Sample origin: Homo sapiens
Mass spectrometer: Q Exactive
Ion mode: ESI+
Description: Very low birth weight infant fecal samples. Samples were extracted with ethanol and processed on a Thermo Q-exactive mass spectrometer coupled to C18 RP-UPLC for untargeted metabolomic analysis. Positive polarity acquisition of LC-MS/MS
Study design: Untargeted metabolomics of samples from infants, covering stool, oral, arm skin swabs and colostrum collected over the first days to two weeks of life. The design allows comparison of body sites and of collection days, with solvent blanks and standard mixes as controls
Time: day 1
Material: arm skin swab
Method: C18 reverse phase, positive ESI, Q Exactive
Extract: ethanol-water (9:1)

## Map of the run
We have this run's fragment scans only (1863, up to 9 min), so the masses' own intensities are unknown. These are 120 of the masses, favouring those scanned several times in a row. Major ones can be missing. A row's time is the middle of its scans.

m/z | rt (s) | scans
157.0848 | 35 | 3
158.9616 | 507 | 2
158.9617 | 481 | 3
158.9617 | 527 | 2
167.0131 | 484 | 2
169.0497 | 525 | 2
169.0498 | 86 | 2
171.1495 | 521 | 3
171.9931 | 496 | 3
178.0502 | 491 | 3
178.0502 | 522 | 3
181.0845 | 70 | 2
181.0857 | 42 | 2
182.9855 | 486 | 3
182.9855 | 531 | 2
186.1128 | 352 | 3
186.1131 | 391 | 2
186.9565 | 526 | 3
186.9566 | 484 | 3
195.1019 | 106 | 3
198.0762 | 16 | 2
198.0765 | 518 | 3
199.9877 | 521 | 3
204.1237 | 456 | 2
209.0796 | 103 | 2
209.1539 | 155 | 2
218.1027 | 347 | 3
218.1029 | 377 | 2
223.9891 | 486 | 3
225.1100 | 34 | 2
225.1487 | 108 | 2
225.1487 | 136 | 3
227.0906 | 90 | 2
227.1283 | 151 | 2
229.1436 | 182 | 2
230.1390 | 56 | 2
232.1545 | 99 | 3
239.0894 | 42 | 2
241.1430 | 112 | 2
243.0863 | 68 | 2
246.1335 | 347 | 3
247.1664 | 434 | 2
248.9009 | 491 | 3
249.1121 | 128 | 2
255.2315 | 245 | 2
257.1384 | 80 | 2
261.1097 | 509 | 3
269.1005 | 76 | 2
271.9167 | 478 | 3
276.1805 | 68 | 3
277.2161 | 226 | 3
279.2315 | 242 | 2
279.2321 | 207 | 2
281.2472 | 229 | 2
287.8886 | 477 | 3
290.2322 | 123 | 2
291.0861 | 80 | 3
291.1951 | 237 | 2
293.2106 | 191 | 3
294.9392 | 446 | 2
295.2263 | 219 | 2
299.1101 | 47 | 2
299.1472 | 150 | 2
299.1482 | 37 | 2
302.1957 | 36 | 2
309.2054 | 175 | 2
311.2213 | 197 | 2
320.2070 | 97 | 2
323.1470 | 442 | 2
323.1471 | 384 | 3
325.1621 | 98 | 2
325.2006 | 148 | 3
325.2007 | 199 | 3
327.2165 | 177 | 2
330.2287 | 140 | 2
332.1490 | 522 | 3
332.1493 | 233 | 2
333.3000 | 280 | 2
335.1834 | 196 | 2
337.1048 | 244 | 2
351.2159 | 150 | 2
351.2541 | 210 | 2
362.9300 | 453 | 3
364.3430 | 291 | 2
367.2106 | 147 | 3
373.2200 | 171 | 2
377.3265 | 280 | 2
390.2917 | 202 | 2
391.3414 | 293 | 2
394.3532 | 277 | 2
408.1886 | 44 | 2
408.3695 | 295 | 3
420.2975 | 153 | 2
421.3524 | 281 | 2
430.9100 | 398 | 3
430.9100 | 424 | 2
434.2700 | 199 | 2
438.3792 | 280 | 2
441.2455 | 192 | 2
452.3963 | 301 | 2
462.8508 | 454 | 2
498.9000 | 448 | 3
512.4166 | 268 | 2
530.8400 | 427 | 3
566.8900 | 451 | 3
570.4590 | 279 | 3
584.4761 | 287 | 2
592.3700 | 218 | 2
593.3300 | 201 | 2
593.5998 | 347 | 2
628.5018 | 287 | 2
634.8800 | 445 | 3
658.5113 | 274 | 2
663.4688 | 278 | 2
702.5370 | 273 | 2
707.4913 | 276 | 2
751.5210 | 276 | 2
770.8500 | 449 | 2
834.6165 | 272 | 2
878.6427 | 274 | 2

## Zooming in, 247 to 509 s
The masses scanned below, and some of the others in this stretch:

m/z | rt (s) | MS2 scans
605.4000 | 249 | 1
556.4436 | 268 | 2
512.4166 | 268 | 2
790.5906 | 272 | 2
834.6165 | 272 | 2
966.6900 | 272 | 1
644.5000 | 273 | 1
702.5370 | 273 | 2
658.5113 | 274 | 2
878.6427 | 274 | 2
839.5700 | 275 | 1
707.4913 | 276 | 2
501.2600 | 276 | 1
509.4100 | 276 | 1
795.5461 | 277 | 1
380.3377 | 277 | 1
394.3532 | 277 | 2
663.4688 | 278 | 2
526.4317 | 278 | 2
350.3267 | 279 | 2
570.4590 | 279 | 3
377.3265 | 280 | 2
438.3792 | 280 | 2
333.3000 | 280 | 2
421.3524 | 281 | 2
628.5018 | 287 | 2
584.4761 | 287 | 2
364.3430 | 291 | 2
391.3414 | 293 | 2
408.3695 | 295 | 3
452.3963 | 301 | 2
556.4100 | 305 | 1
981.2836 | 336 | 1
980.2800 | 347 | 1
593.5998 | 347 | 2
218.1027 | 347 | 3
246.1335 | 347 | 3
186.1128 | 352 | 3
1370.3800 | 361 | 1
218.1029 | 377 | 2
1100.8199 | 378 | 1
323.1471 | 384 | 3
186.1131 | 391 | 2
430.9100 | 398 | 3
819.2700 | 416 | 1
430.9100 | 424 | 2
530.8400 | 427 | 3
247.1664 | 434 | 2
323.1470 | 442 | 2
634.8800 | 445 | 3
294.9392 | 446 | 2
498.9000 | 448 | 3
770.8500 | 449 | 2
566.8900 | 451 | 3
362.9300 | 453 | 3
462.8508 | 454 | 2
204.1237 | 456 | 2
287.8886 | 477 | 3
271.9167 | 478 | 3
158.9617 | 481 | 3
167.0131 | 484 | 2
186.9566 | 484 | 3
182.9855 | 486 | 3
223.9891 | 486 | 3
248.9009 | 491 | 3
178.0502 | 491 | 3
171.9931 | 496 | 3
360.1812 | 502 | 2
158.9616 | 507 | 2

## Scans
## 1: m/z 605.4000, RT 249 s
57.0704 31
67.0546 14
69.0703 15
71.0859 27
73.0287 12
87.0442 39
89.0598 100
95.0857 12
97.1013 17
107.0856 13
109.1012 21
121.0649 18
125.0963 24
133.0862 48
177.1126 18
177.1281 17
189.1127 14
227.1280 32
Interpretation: Tentative composition C30H57N2O10+. This ion alone may not settle the call. (p = 0.76).
Peak formulas, by exact mass:
57.0704 C4H9+
67.0546 C5H7+
69.0703 C5H9+
71.0859 C5H11+
73.0287 C3H5O2+
87.0442 C4H7O2+
89.0598 C4H9O2+
95.0857 C7H11+
97.1013 C7H13+
107.0856 C8H11+
109.1012 C8H13+
121.0649 C8H9O+
125.0963 C8H13O+
133.0862 C6H13O3+
177.1126 C8H17O4+
177.1281 C12H17O+
189.1127 C9H17O4+
227.1280 C12H19O4+

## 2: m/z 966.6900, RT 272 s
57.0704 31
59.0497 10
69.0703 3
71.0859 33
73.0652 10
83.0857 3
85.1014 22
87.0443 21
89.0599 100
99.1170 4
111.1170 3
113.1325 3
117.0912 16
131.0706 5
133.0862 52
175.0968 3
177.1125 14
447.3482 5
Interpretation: [M+NH4]+ of C47H96O18; a weak lead is CCCCCCCCCCCCCOCCOCCOCCOCCOCCOCCOCCOCCOCCOCCOCCOCCOCCOCCOCCOCCOCCO or something close to it. (p = 0.51).
Peak formulas, by exact mass:
57.0704 C4H9+
59.0497 C3H7O+
71.0859 C5H11+
73.0652 C4H9O+
85.1014 C6H13+
87.0443 C4H7O2+
89.0599 C4H9O2+
117.0912 C6H13O2+
131.0706 C6H11O3+
133.0862 C6H13O3+
177.1125 C8H17O4+
447.3482 C28H47O4+
Ranked candidates for C47H96O18 [M+NH4]+:
CCCCCCCCCCCCCOCCOCCOCCOCCOCCOCCOCCOCCOCCOCCOCCOCCOCCOCCOCCOCCOCCO (0.28)
CC(C)CCCCCCCCCCOCCOCCOCCOCCOCCOCCOCCOCCOCCOCCOCCOCCOCCOCCOCCOCCOCCO (0.15)
not listed (0.57)

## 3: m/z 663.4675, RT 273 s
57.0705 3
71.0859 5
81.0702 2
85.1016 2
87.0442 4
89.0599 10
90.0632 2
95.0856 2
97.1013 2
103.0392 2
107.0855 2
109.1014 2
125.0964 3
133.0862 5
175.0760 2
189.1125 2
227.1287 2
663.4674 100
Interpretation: Tentative composition C33H68NaO11+. This ion alone may not settle the call. (p = 0.52).
Peak formulas, by exact mass:
57.0705 C4H9+
71.0859 C5H11+
81.0702 C6H9+
85.1016 C6H13+
87.0442 C4H7O2+
89.0599 C4H9O2+
95.0856 C7H11+
97.1013 C7H13+
103.0392 C4H7O3+
107.0855 C8H11+
109.1014 C8H13+
125.0964 C8H13O+
133.0862 C6H13O3+
175.0760 C11H11O2+
189.1125 C9H17O4+
227.1287 C12H19O4+
663.4674 C33H68NaO11+ (precursor)

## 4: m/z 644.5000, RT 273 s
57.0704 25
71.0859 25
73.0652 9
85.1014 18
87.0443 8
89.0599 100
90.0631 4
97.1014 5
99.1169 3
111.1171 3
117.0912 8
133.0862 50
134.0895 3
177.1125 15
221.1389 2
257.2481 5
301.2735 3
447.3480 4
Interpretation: By mass alone: 89.0599 C4H9O2+, 87.0443 C4H7O2+, 85.1014 C6H13+, 71.0859 C5H11+, 57.0704 C4H9+. Possible markers: 89.0599 (polyethylene glycol unit).

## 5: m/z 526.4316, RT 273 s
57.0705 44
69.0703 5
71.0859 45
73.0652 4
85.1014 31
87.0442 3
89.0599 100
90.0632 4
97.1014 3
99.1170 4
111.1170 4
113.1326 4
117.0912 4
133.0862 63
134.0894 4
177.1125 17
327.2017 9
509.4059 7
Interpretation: [M+NH4]+ of C27H56O8; a weak lead is CCCCCCCCCCCCCOCCOCCOCCOCCOCCOCCOCCO or something close to it. (p = 0.69).
Peak formulas, by exact mass:
57.0705 C4H9+
69.0703 C5H9+
71.0859 C5H11+
73.0652 C4H9O+
85.1014 C6H13+
99.1170 C7H15+
111.1170 C8H15+
327.2017 C14H31O8+
509.4059 C27H57O8+

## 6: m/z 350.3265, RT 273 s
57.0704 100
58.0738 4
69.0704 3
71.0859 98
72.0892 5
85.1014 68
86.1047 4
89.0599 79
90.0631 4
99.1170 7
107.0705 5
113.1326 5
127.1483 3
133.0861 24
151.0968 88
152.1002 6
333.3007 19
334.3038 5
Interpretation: [M+NH4]+ of C19H40O4; a weak lead is 2-[2-(2-tridecoxyethoxy)ethoxy]ethanol, CCCCCCCCCCCCCOCCOCCOCCO or something close to it. (p = 0.59).
Peak formulas, by exact mass:
57.0704 C4H9+
71.0859 C5H11+
85.1014 C6H13+
99.1170 C7H15+
107.0705 C4H11O3+
113.1326 C8H17+
151.0968 C6H15O4+
333.3007 C19H41O4+

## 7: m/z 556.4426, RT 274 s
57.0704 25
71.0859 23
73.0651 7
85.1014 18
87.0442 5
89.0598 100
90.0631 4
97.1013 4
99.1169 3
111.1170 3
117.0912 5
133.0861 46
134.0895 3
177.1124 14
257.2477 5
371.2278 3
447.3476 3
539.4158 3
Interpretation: [M+NH4]+ of C28H58O9; probably Octaethylene glycol monododecyl ether, CCCCCCCCCCCCOCCOCCOCCOCCOCCOCCOCCOCCO or a near isomer. (p = 0.74).
Peak formulas, by exact mass:
57.0704 C4H9+
71.0859 C5H11+
73.0651 C4H9O+
85.1014 C6H13+
87.0442 C4H7O2+
89.0598 C4H9O2+
117.0912 C6H13O2+
133.0861 C6H13O3+
177.1124 C8H17O4+
257.2477 C16H33O2+

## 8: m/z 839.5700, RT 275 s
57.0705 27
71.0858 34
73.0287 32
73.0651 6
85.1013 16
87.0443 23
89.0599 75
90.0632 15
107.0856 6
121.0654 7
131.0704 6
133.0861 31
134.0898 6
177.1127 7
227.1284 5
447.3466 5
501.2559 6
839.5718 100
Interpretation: C41H84NaO15+; most likely C41H84O15 as [M+Na]+. No structure assigned. This ion alone may not settle the call. (p = 0.73).
Peak formulas, by exact mass:
57.0705 C4H9+
71.0858 C5H11+
73.0287 C3H5O2+
73.0651 C4H9O+
85.1013 C6H13+
87.0443 C4H7O2+
89.0599 C4H9O2+
107.0856 C8H11+
121.0654 C8H9O+
131.0704 C6H11O3+
133.0861 C6H13O3+
177.1127 C8H17O4+
227.1284 C12H19O4+
501.2559 C21H41O13+
839.5718 C41H84NaO15+ (precursor)

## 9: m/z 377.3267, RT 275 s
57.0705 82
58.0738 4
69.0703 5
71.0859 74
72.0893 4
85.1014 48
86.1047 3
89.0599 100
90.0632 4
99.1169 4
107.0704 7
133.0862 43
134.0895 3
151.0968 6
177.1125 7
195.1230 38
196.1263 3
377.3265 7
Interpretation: C21H45O5+; most likely C21H44O5 as [M+H]+. No structure assigned. (p = 0.75).
Peak formulas, by exact mass:
57.0705 C4H9+
69.0703 C5H9+
71.0859 C5H11+
85.1014 C6H13+
99.1169 C7H15+
107.0704 C4H11O3+
151.0968 C6H15O4+
195.1230 C8H19O5+
377.3265 C21H45O5+ (precursor)
Ranked candidates for C21H44O5 [M+H]+:
2-[2-[2-(2-tridecoxyethoxy)ethoxy]ethoxy]ethanol, CCCCCCCCCCCCCOCCOCCOCCOCCO (0.44)
not listed (0.56)

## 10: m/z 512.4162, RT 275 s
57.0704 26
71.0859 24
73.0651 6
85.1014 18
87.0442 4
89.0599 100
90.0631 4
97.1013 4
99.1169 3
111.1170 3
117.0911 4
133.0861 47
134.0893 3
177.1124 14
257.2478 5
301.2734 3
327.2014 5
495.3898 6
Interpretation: [M+NH4]+ of C26H54O8; a weak lead is Dodecylheptaglycol, CCCCCCCCCCCCOCCOCCOCCOCCOCCOCCOCCO or something close to it. (p = 0.54).
Peak formulas, by exact mass:
57.0704 C4H9+
71.0859 C5H11+
73.0651 C4H9O+
85.1014 C6H13+
89.0599 C4H9O2+
97.1013 C7H13+
117.0911 C6H13O2+
133.0861 C6H13O3+
177.1124 C8H17O4+
257.2478 C16H33O2+
327.2014 C14H31O8+
495.3898 C26H55O8+

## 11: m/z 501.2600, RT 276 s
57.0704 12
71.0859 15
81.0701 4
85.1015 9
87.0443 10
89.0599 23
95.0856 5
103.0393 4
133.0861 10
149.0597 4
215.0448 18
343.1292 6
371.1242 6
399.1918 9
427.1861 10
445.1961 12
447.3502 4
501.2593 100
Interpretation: Neutral losses: C4H8 to 445.1961. By mass alone: 103.0393 C4H7O3+, 95.0856 C7H11+, 89.0599 C4H9O2+, 87.0443 C4H7O2+, 85.1015 C6H13+, 81.0701 C6H9+, 71.0859 C5H11+, 57.0704 C4H9+. Possible markers: 89.0599 (polyethylene glycol unit). Tentative formulas, best first: C27H37N2O7+ 0.12.

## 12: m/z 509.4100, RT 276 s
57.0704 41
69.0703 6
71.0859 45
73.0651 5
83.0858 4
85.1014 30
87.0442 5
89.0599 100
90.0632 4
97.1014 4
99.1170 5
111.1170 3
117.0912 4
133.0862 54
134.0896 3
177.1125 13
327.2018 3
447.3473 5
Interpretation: By mass alone: 89.0599 C4H9O2+, 85.1014 C6H13+, 71.0859 C5H11+, 69.0703 C5H9+, 57.0704 C4H9+. Possible markers: 89.0599 (polyethylene glycol unit).

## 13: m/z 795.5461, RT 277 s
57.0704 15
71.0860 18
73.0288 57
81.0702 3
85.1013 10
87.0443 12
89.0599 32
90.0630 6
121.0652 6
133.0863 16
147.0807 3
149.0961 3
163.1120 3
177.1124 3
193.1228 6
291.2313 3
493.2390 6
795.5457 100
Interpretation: C39H80NaO14+; most likely C39H80O14 as [M+Na]+. No structure assigned. (p = 0.83). Class: Organooxygen compounds. This ion alone may not settle the call.
Peak formulas, by exact mass:
57.0704 C4H9+
71.0860 C5H11+
73.0288 C3H5O2+
81.0702 C6H9+
85.1013 C6H13+
87.0443 C4H7O2+
89.0599 C4H9O2+
121.0652 C8H9O+
133.0863 C6H13O3+
147.0807 C10H11O+
149.0961 C10H13O+
163.1120 C11H15O+
177.1124 C8H17O4+
193.1228 C12H17O2+
795.5457 C39H80NaO14+ (precursor)

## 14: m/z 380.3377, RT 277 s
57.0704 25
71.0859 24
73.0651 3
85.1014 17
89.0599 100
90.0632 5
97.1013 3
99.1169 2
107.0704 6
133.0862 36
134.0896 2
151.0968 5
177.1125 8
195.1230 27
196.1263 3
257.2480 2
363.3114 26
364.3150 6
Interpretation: [M+NH4]+ of C20H42O5; probably 3,6,9,12-Tetraoxatetracosan-1-ol, CCCCCCCCCCCCOCCOCCOCCOCCO or a near isomer. (p = 0.80).
Peak formulas, by exact mass:
57.0704 C4H9+
71.0859 C5H11+
85.1014 C6H13+
107.0704 C4H11O3+
151.0968 C6H15O4+
195.1230 C8H19O5+
363.3114 C20H43O5+

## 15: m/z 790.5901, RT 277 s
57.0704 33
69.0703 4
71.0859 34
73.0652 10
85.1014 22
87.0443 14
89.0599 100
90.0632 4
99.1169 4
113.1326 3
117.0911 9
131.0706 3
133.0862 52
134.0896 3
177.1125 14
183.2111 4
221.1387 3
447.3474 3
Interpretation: Comes out with scan 13, and together they fit one molecule, C39H80O14, as [M+Na]+ there and [M+NH4]+ here. That would make the ion C39H84NO14+.
Peak formulas, by exact mass:
57.0704 C4H9+
71.0859 C5H11+
73.0652 C4H9O+
85.1014 C6H13+
87.0443 C4H7O2+
89.0599 C4H9O2+
117.0911 C6H13O2+
133.0862 C6H13O3+
177.1125 C8H17O4+
Ranked candidates for C39H80O14 [M+NH4]+:
CCCCCCCCCCCCCOCCOCCOCCOCCOCCOCCOCCOCCOCCOCCOCCOCCOCCO (0.26)
CC(C)CCCCCCCCCCOCCOCCOCCOCCOCCOCCOCCOCCOCCOCCOCCOCCOCCO (0.05)
not listed (0.69)

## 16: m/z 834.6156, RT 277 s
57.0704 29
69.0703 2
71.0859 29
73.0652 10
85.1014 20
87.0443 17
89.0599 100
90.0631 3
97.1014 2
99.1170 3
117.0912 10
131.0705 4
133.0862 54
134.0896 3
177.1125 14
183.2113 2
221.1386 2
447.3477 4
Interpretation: Comes out with scan 8, and together they fit one molecule, C41H84O15, as [M+Na]+ there and [M+NH4]+ here. That would make the ion C41H88NO15+.
Peak formulas, by exact mass:
57.0704 C4H9+
71.0859 C5H11+
73.0652 C4H9O+
85.1014 C6H13+
87.0443 C4H7O2+
89.0599 C4H9O2+
117.0912 C6H13O2+
131.0705 C6H11O3+
133.0862 C6H13O3+
177.1125 C8H17O4+
447.3477 C28H47O4+
Ranked candidates for C41H84O15 [M+NH4]+:
CCCCCCCCCCCCCOCCOCCOCCOCCOCCOCCOCCOCCOCCOCCOCCOCCOCCOCCO (0.28)
CC(C)CCCCCCCCCCOCCOCCOCCOCCOCCOCCOCCOCCOCCOCCOCCOCCOCCOCCO (0.06)
not listed (0.66)

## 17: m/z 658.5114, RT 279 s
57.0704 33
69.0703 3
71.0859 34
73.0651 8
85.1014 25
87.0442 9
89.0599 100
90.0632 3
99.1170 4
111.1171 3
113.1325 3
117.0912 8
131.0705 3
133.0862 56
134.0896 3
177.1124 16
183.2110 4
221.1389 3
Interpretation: [M+NH4]+ of C33H68O11; a weak lead is C13-Alcohol-10-ethoxylate, CCCCCCCCCCCCCOCCOCCOCCOCCOCCOCCOCCOCCOCCOCCO or something close to it. (p = 0.53).
Peak formulas, by exact mass:
57.0704 C4H9+
71.0859 C5H11+
73.0651 C4H9O+
85.1014 C6H13+
87.0442 C4H7O2+
89.0599 C4H9O2+
99.1170 C7H15+
117.0912 C6H13O2+
133.0862 C6H13O3+
177.1124 C8H17O4+
183.2110 C13H27+
Ranked candidates for C33H68O11 [M+NH4]+:
C13-Alcohol-10-ethoxylate, CCCCCCCCCCCCCOCCOCCOCCOCCOCCOCCOCCOCCOCCOCCO (0.38)
CC(C)CCCCCCCCCCOCCOCCOCCOCCOCCOCCOCCOCCOCCOCCO (0.04)
not listed (0.58)

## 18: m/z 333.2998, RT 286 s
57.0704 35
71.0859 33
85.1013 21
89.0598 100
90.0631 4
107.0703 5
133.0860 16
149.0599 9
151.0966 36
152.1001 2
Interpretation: This mass peaks at the same time as that of scan 6, and together they fit one molecule, C19H40O4, as [M+NH4]+ there and [M+H]+ here. [M+H]+ of C19H40O4; a weak lead is 2-[2-(2-tridecoxyethoxy)ethoxy]ethanol, CCCCCCCCCCCCCOCCOCCOCCO or something close to it. (p = 0.65). Class: Organooxygen compounds.
Peak formulas, by exact mass:
57.0704 C4H9+
71.0859 C5H11+
85.1013 C6H13+
107.0703 C4H11O3+
151.0966 C6H15O4+

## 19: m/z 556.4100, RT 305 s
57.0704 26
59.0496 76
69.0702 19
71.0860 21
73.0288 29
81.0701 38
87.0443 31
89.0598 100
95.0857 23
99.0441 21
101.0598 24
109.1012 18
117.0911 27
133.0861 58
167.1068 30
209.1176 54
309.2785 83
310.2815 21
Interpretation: By mass alone: 109.1012 C8H13+, 95.0857 C7H11+, 89.0598 C4H9O2+, 87.0443 C4H7O2+, 81.0701 C6H9+, 73.0288 C3H5O2+, 71.0860 C5H11+, 69.0702 C5H9+, 59.0496 C3H7O+, 57.0704 C4H9+. Possible markers: 89.0598 (polyethylene glycol unit).

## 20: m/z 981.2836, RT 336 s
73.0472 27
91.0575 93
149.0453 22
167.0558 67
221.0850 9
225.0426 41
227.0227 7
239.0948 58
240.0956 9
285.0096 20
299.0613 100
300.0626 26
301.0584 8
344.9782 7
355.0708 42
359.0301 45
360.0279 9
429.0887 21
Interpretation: Reads as siloxane background ion. (p = 0.95)

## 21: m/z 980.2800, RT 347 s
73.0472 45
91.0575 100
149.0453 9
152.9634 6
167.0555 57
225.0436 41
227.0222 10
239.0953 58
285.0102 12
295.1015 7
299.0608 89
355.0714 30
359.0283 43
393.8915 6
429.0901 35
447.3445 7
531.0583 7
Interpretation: Reads as siloxane background ion. (p = 0.95)

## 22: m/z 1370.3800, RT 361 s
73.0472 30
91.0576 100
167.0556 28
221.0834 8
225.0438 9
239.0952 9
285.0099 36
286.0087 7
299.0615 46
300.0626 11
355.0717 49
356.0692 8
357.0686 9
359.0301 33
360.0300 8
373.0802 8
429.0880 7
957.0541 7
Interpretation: Reads as siloxane background ion. (p = 0.95)

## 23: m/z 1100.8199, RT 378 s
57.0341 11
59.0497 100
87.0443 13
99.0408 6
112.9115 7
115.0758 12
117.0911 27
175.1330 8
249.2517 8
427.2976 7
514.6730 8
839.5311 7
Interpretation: By mass alone: 87.0443 C4H7O2+, 59.0497 C3H7O+, 57.0341 C3H5O+.

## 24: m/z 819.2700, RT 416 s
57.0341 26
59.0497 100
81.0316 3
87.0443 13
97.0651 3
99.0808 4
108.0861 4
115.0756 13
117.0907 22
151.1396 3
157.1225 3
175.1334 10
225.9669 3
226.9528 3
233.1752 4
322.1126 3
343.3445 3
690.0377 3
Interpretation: By mass alone: 87.0443 C4H7O2+, 59.0497 C3H7O+, 57.0341 C3H5O+.

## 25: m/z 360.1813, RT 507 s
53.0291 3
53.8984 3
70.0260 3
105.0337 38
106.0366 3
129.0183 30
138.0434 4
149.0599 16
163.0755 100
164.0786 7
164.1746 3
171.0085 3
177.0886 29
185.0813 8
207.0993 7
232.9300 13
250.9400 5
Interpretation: C20H26NO5+; most likely C20H22O5 as [M+NH4]+. No structure assigned. (p = 0.92). Class: Benzene and substituted derivatives.
Peak formulas, by exact mass:
105.0337 C7H5O+
129.0183 C5H5O4+
149.0599 C9H9O2+
163.0755 C10H11O2+
185.0813 C9H13O4+

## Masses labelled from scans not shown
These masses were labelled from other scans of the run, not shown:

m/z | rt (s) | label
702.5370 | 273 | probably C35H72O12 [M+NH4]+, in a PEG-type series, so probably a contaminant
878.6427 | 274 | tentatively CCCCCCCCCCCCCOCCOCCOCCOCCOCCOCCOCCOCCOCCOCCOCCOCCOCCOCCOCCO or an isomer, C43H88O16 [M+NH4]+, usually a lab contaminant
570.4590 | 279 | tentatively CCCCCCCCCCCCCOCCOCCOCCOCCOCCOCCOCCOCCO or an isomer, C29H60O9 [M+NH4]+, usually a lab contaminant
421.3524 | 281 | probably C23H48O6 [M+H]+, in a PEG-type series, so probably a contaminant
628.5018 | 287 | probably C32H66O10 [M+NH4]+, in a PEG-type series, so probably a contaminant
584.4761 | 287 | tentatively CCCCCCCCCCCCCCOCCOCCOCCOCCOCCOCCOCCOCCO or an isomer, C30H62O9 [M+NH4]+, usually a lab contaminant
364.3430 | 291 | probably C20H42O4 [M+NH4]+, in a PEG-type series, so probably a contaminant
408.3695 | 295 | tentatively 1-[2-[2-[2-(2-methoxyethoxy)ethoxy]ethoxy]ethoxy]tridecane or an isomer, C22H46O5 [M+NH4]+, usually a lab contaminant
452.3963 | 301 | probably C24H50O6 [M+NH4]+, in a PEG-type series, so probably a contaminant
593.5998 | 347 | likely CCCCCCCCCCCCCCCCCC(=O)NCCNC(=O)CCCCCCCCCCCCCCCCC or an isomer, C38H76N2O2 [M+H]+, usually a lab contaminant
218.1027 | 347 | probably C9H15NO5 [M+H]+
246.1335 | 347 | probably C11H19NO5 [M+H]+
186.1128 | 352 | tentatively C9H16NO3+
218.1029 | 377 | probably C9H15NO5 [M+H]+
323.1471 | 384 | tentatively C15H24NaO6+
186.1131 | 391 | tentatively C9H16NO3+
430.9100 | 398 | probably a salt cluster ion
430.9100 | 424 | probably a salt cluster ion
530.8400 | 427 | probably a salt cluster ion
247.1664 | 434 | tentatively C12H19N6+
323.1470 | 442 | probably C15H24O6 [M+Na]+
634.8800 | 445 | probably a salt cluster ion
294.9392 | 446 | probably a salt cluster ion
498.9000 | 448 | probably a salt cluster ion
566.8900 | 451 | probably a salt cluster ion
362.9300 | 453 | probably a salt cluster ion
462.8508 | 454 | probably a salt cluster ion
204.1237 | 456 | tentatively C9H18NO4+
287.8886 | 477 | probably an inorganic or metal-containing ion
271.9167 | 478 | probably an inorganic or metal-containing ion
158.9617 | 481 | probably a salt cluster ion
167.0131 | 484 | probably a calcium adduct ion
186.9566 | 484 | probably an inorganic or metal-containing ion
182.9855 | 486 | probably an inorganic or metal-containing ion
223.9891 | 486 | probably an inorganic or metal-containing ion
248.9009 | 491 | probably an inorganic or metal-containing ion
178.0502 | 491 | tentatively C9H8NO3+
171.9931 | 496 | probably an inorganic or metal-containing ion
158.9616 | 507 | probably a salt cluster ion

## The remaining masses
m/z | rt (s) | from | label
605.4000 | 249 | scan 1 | tentatively C30H57N2O10+
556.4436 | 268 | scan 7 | likely Octaethylene glycol monododecyl ether or an isomer, C28H58O9 [M+NH4]+, usually a lab contaminant
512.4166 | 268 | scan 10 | tentatively Dodecylheptaglycol or an isomer, C26H54O8 [M+NH4]+, usually a lab contaminant
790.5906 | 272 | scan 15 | probably C39H80O14 [M+NH4]+, in a PEG-type series, so probably a contaminant
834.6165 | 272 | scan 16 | probably C41H84O15 [M+NH4]+, in a PEG-type series, so probably a contaminant
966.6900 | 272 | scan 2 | tentatively CCCCCCCCCCCCCOCCOCCOCCOCCOCCOCCOCCOCCOCCOCCOCCOCCOCCOCCOCCOCCOCCO or an isomer, C47H96O18 [M+NH4]+, usually a lab contaminant
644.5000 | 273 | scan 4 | not assigned
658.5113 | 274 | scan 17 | tentatively C13-Alcohol-10-ethoxylate or an isomer, C33H68O11 [M+NH4]+, usually a lab contaminant
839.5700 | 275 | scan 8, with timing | probably [M+Na]+ of the molecule that gives 834.6165 (C41H84O15), in a PEG-type series, so probably a contaminant
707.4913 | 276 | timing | probably [M+Na]+ of the molecule that gives 702.5370 (C35H72O12), in a PEG-type series, so probably a contaminant
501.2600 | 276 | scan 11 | not assigned
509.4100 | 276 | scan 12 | not assigned
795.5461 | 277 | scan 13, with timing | probably [M+Na]+ of the molecule that gives 790.5906 (C39H80O14), in a PEG-type series, so probably a contaminant
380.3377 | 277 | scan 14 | likely 3,6,9,12-Tetraoxatetracosan-1-ol or an isomer, C20H42O5 [M+NH4]+, usually a lab contaminant
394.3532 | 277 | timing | probably [M+NH4]+ of the molecule that gives 377.3265 (C21H44O5), in a PEG-type series, so probably a contaminant
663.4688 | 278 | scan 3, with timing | probably [M+Na]+ of the molecule that gives 658.5113 (tentatively C13-Alcohol-10-ethoxylate or an isomer), usually a lab contaminant
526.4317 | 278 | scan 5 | tentatively CCCCCCCCCCCCCOCCOCCOCCOCCOCCOCCOCCO or an isomer, C27H56O8 [M+NH4]+, usually a lab contaminant
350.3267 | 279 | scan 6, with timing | probably [M+NH4]+ of the molecule that gives 333.3000 (tentatively 2-[2-(2-tridecoxyethoxy)ethoxy]ethanol or an isomer), usually a lab contaminant
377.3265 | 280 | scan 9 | probably C21H44O5 [M+H]+, in a PEG-type series, so probably a contaminant
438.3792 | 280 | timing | probably [M+NH4]+ of the molecule that gives 421.3524 (C23H48O6), in a PEG-type series, so probably a contaminant
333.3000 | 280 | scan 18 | tentatively 2-[2-(2-tridecoxyethoxy)ethoxy]ethanol or an isomer, C19H40O4 [M+H]+, usually a lab contaminant
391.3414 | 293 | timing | probably [M+H]+ of the molecule that gives 408.3695 (C22H46O5), usually a lab contaminant
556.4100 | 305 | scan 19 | not assigned
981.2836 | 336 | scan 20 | probably a siloxane background ion
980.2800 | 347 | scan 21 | probably a siloxane background ion
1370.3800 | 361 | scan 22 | probably a siloxane background ion
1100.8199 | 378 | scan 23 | not assigned
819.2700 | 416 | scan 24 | not assigned
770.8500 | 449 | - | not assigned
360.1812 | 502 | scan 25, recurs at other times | probably C20H22O5 [M+NH4]+ (perhaps background, or a peak's tail)

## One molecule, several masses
- At 272 s, 2 masses probably come from one molecule, C39H80O14, in a PEG-type series, so probably a contaminant: 790.5906 [M+NH4]+ and 795.5461 [M+Na]+.
- At 272 s, 2 masses probably come from one molecule, C41H84O15, in a PEG-type series, so probably a contaminant: 834.6165 [M+NH4]+ and 839.5700 [M+Na]+.
- At 273 s, 2 masses probably come from one molecule, C35H72O12, in a PEG-type series, so probably a contaminant: 702.5370 [M+NH4]+ and 707.4913 [M+Na]+.
- At 274 s, 2 masses probably come from one molecule, tentatively C13-Alcohol-10-ethoxylate or an isomer (C33H68O11), usually a lab contaminant: 658.5113 [M+NH4]+ and 663.4688 [M+Na]+.
- At 280 s, 2 masses probably come from one molecule, C21H44O5, in a PEG-type series, so probably a contaminant: 377.3265 [M+H]+ and 394.3532 [M+NH4]+.
- At 280 s, 2 masses probably come from one molecule, tentatively 2-[2-(2-tridecoxyethoxy)ethoxy]ethanol or an isomer (C19H40O4), usually a lab contaminant: 333.3000 [M+H]+ and 350.3267 [M+NH4]+.
- At 281 s, 2 masses probably come from one molecule, C23H48O6, in a PEG-type series, so probably a contaminant: 421.3524 [M+H]+ and 438.3792 [M+NH4]+.
- At 295 s, 2 masses probably come from one molecule, tentatively 1-[2-[2-[2-(2-methoxyethoxy)ethoxy]ethoxy]ethoxy]tridecane or an isomer (C22H46O5), usually a lab contaminant: 408.3695 [M+NH4]+ and 391.3414 [M+H]+.